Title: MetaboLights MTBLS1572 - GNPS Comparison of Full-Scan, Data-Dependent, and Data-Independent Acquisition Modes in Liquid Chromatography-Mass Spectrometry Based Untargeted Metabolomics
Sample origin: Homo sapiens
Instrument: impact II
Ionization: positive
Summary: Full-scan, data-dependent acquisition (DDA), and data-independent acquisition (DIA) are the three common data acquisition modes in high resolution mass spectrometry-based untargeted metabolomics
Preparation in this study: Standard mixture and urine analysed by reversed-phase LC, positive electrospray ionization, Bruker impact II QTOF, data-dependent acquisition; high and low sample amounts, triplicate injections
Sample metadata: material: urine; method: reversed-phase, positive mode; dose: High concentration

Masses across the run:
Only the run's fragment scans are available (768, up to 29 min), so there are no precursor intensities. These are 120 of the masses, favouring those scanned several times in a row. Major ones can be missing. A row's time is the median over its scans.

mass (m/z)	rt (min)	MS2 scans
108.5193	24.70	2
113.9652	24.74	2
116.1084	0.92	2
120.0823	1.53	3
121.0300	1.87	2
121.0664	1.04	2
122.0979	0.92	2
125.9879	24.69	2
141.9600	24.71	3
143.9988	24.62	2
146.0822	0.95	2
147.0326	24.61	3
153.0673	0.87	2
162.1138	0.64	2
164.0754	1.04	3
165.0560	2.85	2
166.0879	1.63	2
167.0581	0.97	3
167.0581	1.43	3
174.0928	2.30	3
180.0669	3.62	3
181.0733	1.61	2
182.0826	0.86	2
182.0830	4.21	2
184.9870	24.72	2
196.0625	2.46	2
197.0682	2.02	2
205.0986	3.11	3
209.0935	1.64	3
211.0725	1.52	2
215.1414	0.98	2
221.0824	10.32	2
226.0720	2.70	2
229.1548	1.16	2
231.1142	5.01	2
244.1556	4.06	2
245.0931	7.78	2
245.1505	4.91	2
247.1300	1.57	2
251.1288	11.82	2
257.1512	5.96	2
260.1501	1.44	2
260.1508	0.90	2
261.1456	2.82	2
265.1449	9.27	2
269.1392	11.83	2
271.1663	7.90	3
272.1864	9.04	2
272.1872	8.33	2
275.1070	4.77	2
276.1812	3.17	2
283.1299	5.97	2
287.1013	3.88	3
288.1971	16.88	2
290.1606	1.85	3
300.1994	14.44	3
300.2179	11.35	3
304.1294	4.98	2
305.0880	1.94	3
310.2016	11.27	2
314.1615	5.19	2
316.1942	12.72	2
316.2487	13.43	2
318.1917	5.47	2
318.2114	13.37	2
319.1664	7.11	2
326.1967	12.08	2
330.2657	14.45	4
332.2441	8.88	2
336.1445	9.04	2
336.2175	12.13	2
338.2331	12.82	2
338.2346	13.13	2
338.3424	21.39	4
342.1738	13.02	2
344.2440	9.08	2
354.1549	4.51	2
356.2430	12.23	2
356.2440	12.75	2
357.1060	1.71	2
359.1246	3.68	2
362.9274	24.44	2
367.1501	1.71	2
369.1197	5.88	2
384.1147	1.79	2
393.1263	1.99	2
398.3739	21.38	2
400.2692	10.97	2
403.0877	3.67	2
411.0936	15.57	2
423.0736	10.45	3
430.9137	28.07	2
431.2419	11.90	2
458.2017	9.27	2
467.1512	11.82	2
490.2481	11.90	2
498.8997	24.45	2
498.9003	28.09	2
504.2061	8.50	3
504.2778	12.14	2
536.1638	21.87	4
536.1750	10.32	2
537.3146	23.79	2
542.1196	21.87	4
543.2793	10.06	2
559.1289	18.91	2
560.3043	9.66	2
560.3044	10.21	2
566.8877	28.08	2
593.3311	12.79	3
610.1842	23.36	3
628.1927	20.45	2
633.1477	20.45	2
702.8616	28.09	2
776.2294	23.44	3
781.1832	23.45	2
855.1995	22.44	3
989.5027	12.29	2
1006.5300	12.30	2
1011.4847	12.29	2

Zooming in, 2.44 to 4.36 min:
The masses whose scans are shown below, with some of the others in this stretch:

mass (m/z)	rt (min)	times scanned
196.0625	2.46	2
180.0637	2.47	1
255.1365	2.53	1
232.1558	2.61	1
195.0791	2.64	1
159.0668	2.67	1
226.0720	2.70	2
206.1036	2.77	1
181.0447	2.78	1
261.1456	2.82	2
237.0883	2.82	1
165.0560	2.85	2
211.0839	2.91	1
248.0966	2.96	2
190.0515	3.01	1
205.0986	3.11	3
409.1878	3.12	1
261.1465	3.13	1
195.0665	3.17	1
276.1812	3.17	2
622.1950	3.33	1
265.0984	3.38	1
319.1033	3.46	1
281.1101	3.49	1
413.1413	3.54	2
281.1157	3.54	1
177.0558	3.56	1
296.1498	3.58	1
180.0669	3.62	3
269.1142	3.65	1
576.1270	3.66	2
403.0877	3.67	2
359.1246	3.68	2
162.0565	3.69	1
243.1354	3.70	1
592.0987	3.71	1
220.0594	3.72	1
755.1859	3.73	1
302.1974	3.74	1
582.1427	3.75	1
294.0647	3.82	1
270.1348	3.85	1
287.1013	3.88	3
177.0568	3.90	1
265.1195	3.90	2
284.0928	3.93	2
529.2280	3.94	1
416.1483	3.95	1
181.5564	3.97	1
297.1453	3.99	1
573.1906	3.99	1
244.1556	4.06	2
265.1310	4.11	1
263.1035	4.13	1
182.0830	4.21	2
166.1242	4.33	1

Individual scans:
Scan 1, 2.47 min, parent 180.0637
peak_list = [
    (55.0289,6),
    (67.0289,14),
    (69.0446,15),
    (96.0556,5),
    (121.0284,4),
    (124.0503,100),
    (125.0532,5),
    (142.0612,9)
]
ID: Tentative composition C7H11NNaO3+. Another ion of the same compound would help confirm this.

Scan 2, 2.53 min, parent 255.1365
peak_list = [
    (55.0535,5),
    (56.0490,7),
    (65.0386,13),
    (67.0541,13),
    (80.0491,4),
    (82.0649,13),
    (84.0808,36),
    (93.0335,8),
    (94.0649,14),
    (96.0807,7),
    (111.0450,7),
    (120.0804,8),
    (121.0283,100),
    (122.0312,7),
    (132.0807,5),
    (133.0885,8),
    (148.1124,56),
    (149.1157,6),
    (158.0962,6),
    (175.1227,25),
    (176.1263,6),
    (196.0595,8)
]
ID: Tentative composition C12H19N2O4+.
Peak formulas, by exact mass:
  55.0535 C4H7+
  56.0490 C3H6N+
  65.0386 C5H5+
  67.0541 C5H7+
  80.0491 C5H6N+
  82.0649 C5H8N+
  84.0808 C5H10N+
  93.0335 C6H5O+
  94.0649 C6H8N+
  96.0807 C6H10N+
  111.0450 C6H7O2+
  120.0804 C8H10N+
  121.0283 C7H5O2+
  132.0807 C9H10N+
  148.1124 C10H14N+
  158.0962 C11H12N+
  175.1227 C11H15N2+ (loss of CH4O4)
  196.0595 C9H10NO4+ (loss of C3H9N)

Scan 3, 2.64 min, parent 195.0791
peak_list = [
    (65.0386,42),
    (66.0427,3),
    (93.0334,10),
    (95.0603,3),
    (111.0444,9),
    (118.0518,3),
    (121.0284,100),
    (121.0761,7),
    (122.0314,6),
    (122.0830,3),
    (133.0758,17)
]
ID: By mass alone: 65.0386 C5H5+. Tentative formulas, best first: C9H11N2O3+ 0.38. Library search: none.

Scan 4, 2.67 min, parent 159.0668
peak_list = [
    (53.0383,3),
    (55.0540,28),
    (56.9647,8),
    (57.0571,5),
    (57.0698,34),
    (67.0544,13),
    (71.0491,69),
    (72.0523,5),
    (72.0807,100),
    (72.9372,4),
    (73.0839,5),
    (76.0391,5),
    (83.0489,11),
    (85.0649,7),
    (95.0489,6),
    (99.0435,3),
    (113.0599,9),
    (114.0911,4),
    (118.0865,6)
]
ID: C7H11O4+; most likely C7H10O4 as [M+H]+. No structure assigned.
Peak formulas, by exact mass:
  55.0540 C4H7+
  57.0698 C4H9+
  67.0544 C5H7+ (loss of C2H4O4)
  71.0491 C4H7O+ (loss of C3H4O3)
  83.0489 C5H7O+ (loss of C2H4O3)
  85.0649 C5H9O+ (loss of C2H2O3)
  95.0489 C6H7O+ (loss of CH2O2 + H2O)
  113.0599 C6H9O2+ (loss of CH2O2)

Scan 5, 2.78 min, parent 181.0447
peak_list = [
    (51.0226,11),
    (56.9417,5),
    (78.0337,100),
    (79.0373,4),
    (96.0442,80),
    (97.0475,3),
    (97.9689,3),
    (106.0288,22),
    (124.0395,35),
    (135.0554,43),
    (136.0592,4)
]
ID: C8H9N2OS+; most likely C8H8N2OS as [M+H]+. No structure assigned.
Peak formulas, by exact mass:
  51.0226 C4H3+
  78.0337 C5H4N+
  96.0442 C5H6NO+ (loss of C3H3NS)
  106.0288 C6H4NO+ (loss of C2H5NS)
  135.0554 C7H7N2O+ (loss of CH2S)

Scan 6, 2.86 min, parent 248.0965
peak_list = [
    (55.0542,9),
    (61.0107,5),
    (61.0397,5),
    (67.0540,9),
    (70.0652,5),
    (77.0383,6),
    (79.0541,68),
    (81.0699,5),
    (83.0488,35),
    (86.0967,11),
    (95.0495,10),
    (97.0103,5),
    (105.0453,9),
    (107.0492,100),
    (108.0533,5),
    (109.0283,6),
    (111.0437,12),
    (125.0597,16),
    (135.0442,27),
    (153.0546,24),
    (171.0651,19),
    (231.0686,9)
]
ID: Tentative composition C10H18NO4S+.
Peak formulas, by exact mass:
  55.0542 C4H7+
  61.0107 C2H5S+
  67.0540 C5H7+
  77.0383 C6H5+
  79.0541 C6H7+
  81.0699 C6H9+
  83.0488 C5H7O+
  95.0495 C6H7O+
  97.0103 C5H5S+
  107.0492 C7H7O+
  109.0283 C6H5O2+
  111.0437 C6H7O2+
  125.0597 C7H9O2+
  135.0442 C8H7O2+
  153.0546 C8H9O3+
  171.0651 C8H11O4+ (loss of C2H7NS)
  231.0686 C10H15O4S+ (loss of NH3)

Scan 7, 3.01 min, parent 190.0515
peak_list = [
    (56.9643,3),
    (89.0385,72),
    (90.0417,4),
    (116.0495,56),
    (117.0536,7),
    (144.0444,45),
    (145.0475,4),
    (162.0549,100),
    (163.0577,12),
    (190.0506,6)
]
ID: Likely Kynurenic acid, O=C(O)c1cc(=O)c2ccccc2[nH]1 (C10H7NO3, [M+H]+).
Peak formulas, by exact mass:
  89.0385 C7H5+
  116.0495 C8H6N+ (loss of C2H2O3)
  144.0444 C9H6NO+ (loss of CH2O2)
  162.0549 C9H8NO2+ (loss of CO)
  190.0506 precursor
Chance of each structure for C10H7NO3 [M+H]+:
  Kynurenic acid, O=C(O)c1cc(=O)c2ccccc2[nH]1, p=0.76
  8-hydroxy-2-quinolinecarboxylic acid, O=C(O)c1ccc2cccc(O)c2n1, p=0.05
  other, p=0.19

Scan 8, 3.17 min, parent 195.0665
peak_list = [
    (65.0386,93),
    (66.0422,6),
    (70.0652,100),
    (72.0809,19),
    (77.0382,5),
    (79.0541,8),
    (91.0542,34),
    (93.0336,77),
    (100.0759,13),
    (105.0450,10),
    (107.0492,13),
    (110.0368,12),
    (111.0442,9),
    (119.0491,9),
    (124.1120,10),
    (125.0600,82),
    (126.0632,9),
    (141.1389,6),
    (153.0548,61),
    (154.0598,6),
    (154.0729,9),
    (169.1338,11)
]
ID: Losses from the precursor: C2H2O to 153.0548. By mass alone: 91.0542 C7H7+, 79.0541 C6H7+, 65.0386 C5H5+. No confident formula. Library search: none.

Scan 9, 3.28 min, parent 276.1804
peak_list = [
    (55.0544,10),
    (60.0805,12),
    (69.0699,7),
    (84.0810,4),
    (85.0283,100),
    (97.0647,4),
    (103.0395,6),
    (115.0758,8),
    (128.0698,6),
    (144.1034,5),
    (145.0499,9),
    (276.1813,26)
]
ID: Probably CAR 6:0;O, C13H25NO5, as [M+H]+.
Peak formulas, by exact mass:
  55.0544 C4H7+
  60.0805 C3H10N+
  69.0699 C5H9+
  84.0810 C5H10N+
  85.0283 C4H5O2+
  103.0395 C4H7O3+
  115.0758 C6H11O2+
  128.0698 C6H10NO2+
  145.0499 C6H9O4+
  276.1813 precursor

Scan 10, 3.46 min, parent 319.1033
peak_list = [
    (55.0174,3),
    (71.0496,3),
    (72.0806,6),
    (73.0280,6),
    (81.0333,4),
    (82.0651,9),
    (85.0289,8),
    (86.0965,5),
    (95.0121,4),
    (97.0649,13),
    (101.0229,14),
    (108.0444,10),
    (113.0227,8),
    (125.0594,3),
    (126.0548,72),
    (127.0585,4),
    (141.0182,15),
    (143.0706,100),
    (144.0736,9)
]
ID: C13H19O9+; most likely C13H18O9 as [M+H]+. No structure assigned.
Peak formulas, by exact mass:
  73.0280 C3H5O2+
  85.0289 C4H5O2+
  95.0121 C5H3O2+
  97.0649 C6H9O+
  101.0229 C4H5O3+
  113.0227 C5H5O3+
  141.0182 C6H5O4+
  143.0706 C7H11O3+
Chance of each structure for C13H18O9 [M+H]+:
  CCC1OC(C)=C(OC2OC(C(=O)O)C(O)C(O)C2O)C1=O (in silico), p=0.11
  CC1=C(OC2OC(C(=O)O)C(O)C(O)C2O)C(=O)CC(C)O1 (in silico), p=0.04
  other, p=0.85

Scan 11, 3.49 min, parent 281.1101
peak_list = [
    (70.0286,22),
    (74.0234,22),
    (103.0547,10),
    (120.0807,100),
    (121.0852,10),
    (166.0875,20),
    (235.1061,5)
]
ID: By mass alone: 120.0807 C8H10N+, 103.0547 C8H7+, 74.0234 C2H4NO2+, 70.0286 C3H4NO+. No confident formula. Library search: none.

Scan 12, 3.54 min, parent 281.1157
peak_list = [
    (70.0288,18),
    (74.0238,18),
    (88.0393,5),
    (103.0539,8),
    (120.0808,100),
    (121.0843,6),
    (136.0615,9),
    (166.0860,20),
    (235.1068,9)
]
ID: Tentatively beta-aspartyl-phenylalanine, NC(CC(=O)NC(Cc1ccccc1)C(=O)O)C(=O)O (C13H16N2O5, [M+H]+).
Peak formulas, by exact mass:
  70.0288 C3H4NO+
  74.0238 C2H4NO2+
  88.0393 C3H6NO2+
  103.0539 C8H7+
  120.0808 C8H10N+
  136.0615 C4H10NO4+
  166.0860 C9H12NO2+
  235.1068 C12H15N2O3+ (loss of CH2O2)
Chance of each structure for C13H16N2O5 [M+H]+:
  beta-aspartyl-phenylalanine, NC(CC(=O)NC(Cc1ccccc1)C(=O)O)C(=O)O, p=0.52
  Asp-Phe, NC(CC(=O)O)C(=O)NC(Cc1ccccc1)C(=O)O, p=0.06
  other, p=0.42

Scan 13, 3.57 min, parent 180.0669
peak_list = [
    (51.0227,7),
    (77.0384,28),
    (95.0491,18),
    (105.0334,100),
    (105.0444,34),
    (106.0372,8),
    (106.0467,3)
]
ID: Hippuric acid, C9H9NO3, [M+H]+, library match (level 2). SMILES O=C(O)CNC(=O)c1ccccc1 Isomers are not excluded.
Peak formulas, by exact mass:
  51.0227 C4H3+
  77.0384 C6H5+ phenyl
  95.0491 C6H7O+ (loss of C3H3NO2)
  105.0334 C7H5O+ benzoyl

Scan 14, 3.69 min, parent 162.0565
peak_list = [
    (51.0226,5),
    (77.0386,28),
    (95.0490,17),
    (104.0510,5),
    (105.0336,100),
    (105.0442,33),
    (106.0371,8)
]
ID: Elutes with scan 13, and the two masses fit one molecule, C9H9NO3, as [M+H]+ there and [M+H-H2O]+ here. The ion is then C9H8NO2+.
Peak formulas, by exact mass:
  51.0226 C4H3+
  77.0386 C6H5+ (loss of C3H3NO2)
  95.0490 C6H7O+ (loss of C3HNO)
  105.0336 C7H5O+ (loss of C2H3NO)

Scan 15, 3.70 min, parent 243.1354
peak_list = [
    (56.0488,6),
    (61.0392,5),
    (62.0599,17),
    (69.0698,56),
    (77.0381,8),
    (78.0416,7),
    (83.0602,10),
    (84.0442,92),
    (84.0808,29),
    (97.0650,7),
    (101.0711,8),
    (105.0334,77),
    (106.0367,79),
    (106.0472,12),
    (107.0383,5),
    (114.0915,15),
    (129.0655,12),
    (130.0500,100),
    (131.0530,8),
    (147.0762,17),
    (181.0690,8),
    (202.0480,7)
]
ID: Tentative composition C11H19N2O4+.
Peak formulas, by exact mass:
  56.0488 C3H6N+
  62.0599 C2H8NO+
  69.0698 C5H9+
  77.0381 C6H5+
  83.0602 C4H7N2+
  84.0442 C4H6NO+
  84.0808 C5H10N+
  97.0650 C6H9O+
  101.0711 C4H9N2O+
  105.0334 C7H5O+
  114.0915 C6H12NO+
  129.0655 C5H9N2O2+
  130.0500 C5H8NO3+
  147.0762 C5H11N2O3+ (loss of C6H8O)

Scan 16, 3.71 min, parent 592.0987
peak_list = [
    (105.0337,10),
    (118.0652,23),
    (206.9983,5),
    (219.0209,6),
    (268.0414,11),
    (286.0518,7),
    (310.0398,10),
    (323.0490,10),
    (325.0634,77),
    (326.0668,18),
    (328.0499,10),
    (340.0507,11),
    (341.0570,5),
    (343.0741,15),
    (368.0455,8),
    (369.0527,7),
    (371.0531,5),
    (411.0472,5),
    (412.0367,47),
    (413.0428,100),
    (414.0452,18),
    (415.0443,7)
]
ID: By mass alone: 118.0652 C8H8N+. Tentative formulas, best first: C25H22NO16+ 0.29. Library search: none.

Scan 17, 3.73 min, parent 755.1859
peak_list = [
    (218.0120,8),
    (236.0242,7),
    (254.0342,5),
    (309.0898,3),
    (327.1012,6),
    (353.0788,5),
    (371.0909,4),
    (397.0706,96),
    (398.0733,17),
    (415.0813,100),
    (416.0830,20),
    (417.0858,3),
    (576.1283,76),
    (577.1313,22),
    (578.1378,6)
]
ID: Tentative formulas, best first: C36H35O18+ 0.38. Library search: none.

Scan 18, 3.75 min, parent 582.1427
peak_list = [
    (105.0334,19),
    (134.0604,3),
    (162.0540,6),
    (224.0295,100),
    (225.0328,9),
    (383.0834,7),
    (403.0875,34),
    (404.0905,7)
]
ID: Tentative formulas, best first: C32H24NO10+ 0.16. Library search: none.

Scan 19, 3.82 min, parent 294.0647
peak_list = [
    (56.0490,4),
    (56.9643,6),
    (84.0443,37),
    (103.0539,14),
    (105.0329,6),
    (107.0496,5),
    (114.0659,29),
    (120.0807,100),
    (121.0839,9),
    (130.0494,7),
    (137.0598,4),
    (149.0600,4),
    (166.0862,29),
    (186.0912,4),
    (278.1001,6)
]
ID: By mass alone: 120.0807 C8H10N+, 84.0443 C4H6NO+. Tentative formulas, best first: C13H13ClN3O3+ 0.09. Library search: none.

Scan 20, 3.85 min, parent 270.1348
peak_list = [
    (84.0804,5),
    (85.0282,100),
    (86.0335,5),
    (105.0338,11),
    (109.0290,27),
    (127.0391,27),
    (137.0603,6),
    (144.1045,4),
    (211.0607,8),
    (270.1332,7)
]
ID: The ion is C13H20NO5+. A better scan would help confirm this.
Peak formulas, by exact mass:
  84.0804 C5H10N+
  85.0282 C4H5O2+
  105.0338 C7H5O+
  109.0290 C6H5O2+
  127.0391 C6H7O3+
  137.0603 C8H9O2+
  211.0607 C10H11O5+ (loss of C3H9N)
  270.1332 precursor

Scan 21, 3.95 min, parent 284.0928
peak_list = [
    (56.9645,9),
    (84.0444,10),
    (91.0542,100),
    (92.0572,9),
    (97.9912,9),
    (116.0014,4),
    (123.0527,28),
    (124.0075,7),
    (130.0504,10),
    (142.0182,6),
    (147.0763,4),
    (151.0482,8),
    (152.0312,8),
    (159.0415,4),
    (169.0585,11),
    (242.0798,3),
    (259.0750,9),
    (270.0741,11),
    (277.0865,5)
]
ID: By mass alone: 91.0542 C7H7+, 84.0444 C4H6NO+. No confident formula. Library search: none.

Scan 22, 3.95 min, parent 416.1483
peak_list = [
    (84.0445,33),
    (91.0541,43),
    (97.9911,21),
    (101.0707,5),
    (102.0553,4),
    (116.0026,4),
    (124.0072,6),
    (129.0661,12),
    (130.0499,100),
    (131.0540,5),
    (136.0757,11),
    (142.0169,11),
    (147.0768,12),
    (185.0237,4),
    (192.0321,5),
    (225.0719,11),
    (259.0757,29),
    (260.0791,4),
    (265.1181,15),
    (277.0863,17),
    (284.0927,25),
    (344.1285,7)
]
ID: By mass alone: 130.0499 C5H8NO3+, 101.0707 C4H9N2O+, 91.0541 C7H7+, 84.0445 C4H6NO+. No confident formula. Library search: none.

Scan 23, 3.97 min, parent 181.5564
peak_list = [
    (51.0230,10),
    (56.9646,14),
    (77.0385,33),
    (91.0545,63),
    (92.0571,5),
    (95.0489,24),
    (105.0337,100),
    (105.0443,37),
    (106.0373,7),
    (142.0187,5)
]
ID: No confident formula. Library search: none.

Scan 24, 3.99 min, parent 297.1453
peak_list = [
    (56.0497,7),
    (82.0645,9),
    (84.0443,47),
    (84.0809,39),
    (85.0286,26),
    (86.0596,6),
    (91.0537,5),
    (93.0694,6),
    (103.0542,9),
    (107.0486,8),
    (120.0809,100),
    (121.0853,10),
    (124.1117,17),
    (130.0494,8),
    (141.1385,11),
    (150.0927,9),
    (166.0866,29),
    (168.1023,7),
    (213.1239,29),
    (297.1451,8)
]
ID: C14H21N2O5+; most likely C14H20N2O5 as [M+H]+. No structure assigned. Likely class: Carboxylic acids and derivatives.
Peak formulas, by exact mass:
  56.0497 C3H6N+
  82.0645 C5H8N+
  84.0443 C4H6NO+
  84.0809 C5H10N+
  85.0286 C4H5O2+
  86.0596 C4H8NO+
  91.0537 C7H7+
  93.0694 C7H9+
  103.0542 C8H7+
  107.0486 C7H7O+
  120.0809 C8H10N+
  124.1117 C8H14N+
  130.0494 C5H8NO3+
  141.1385 C8H17N2+
  150.0927 C9H12NO+
  166.0866 C9H12NO2+
  168.1023 C9H14NO2+
  213.1239 C10H17N2O3+ (loss of C4H4O2)
  297.1451 precursor

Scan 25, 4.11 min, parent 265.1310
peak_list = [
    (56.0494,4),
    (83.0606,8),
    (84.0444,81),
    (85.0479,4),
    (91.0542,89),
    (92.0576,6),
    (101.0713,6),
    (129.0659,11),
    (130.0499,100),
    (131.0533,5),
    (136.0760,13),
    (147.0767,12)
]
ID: Tentative formulas, best first: C12H17N4O3+ 0.75. Under C12H17N4O3+: fragments: 147.0767 C5H11N2O3+, 136.0760 C8H10NO+, 130.0499 C5H8NO3+, 129.0659 C5H9N2O2+, 101.0713 C4H9N2O+, 91.0542 C7H7+, 84.0444 C4H6NO+, 83.0606 C4H7N2+. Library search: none.

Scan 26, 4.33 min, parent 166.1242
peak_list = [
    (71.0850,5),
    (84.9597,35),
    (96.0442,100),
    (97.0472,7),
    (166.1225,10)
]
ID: Tentative composition C10H16NO+. A better scan would help confirm this.
Peak formulas, by exact mass:
  71.0850 C5H11+ (loss of C5H5NO)
  96.0442 C5H6NO+ (loss of C5H10)
  166.1225 precursor

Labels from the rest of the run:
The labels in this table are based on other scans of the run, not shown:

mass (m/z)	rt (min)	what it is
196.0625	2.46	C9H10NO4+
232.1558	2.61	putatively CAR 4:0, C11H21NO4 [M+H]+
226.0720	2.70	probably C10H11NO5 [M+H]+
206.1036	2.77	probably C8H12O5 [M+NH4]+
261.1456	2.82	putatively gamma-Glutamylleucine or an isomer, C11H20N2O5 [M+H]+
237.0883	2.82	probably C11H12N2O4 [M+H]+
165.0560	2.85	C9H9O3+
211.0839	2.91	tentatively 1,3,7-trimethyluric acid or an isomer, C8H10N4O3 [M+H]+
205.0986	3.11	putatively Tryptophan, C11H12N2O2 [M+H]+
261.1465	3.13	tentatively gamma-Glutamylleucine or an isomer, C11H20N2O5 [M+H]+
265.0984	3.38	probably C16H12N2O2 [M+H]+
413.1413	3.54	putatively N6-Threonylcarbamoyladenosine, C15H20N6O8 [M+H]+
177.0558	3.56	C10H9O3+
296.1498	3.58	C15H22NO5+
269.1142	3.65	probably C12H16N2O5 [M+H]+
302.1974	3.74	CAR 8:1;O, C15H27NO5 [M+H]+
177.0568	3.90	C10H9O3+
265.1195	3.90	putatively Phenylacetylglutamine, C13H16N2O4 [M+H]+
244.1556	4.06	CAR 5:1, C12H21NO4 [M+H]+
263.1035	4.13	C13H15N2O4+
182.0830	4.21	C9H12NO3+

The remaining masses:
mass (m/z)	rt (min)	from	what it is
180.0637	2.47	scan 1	tentatively C7H11NNaO3+
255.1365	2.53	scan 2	tentatively C12H19N2O4+
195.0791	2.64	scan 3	unassigned
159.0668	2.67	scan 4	probably C7H10O4 [M+H]+
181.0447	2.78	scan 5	probably C8H8N2OS [M+H]+
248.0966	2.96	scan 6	tentatively C10H18NO4S+
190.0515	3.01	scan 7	likely Kynurenic acid, C10H7NO3 [M+H]+
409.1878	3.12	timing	probably [2M+H]+ of the molecule that gives 205.0986 (putatively Tryptophan)
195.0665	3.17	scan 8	unassigned
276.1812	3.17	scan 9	likely CAR 6:0;O, C13H25NO5 [M+H]+
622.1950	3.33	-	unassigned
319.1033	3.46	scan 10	probably C13H18O9 [M+H]+
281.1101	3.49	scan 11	unassigned
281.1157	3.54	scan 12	tentatively beta-aspartyl-phenylalanine, C13H16N2O5 [M+H]+
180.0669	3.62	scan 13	putatively Hippuric acid, C9H9NO3 [M+H]+
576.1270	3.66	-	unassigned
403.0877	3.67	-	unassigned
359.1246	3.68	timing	probably [2M+H]+ of the molecule that gives 180.0669 (putatively Hippuric acid)
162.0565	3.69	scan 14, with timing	probably [M+H-H2O]+ of the molecule that gives 180.0669 (putatively Hippuric acid)
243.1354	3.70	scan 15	tentatively C11H19N2O4+
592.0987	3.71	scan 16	unassigned
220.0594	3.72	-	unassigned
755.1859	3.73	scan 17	unassigned
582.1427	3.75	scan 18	unassigned
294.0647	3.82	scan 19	unassigned
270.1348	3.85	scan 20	probably C13H20NO5+
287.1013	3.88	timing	probably [M+Na]+ of the molecule that gives 265.1195 (putatively Phenylacetylglutamine)
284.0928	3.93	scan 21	unassigned
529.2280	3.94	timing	probably [2M+H]+ of the molecule that gives 265.1195 (putatively Phenylacetylglutamine)
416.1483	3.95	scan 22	unassigned
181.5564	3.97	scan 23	unassigned
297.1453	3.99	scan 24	probably C14H20N2O5 [M+H]+
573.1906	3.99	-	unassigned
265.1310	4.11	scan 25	unassigned
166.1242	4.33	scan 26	tentatively C10H16NO+

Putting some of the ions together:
- At 3.11 min, 2 masses probably come from one molecule, putatively Tryptophan (C11H12N2O2): 205.0986 [M+H]+ and 409.1878 [2M+H]+.
- At 3.62 min, 3 masses probably come from one molecule, putatively Hippuric acid (C9H9NO3): 180.0669 [M+H]+, 162.0565 [M+H-H2O]+ and 359.1246 [2M+H]+.
- At 3.90 min, 3 masses probably come from one molecule, putatively Phenylacetylglutamine (C13H16N2O4): 265.1195 [M+H]+, 287.1013 [M+Na]+ and 529.2280 [2M+H]+.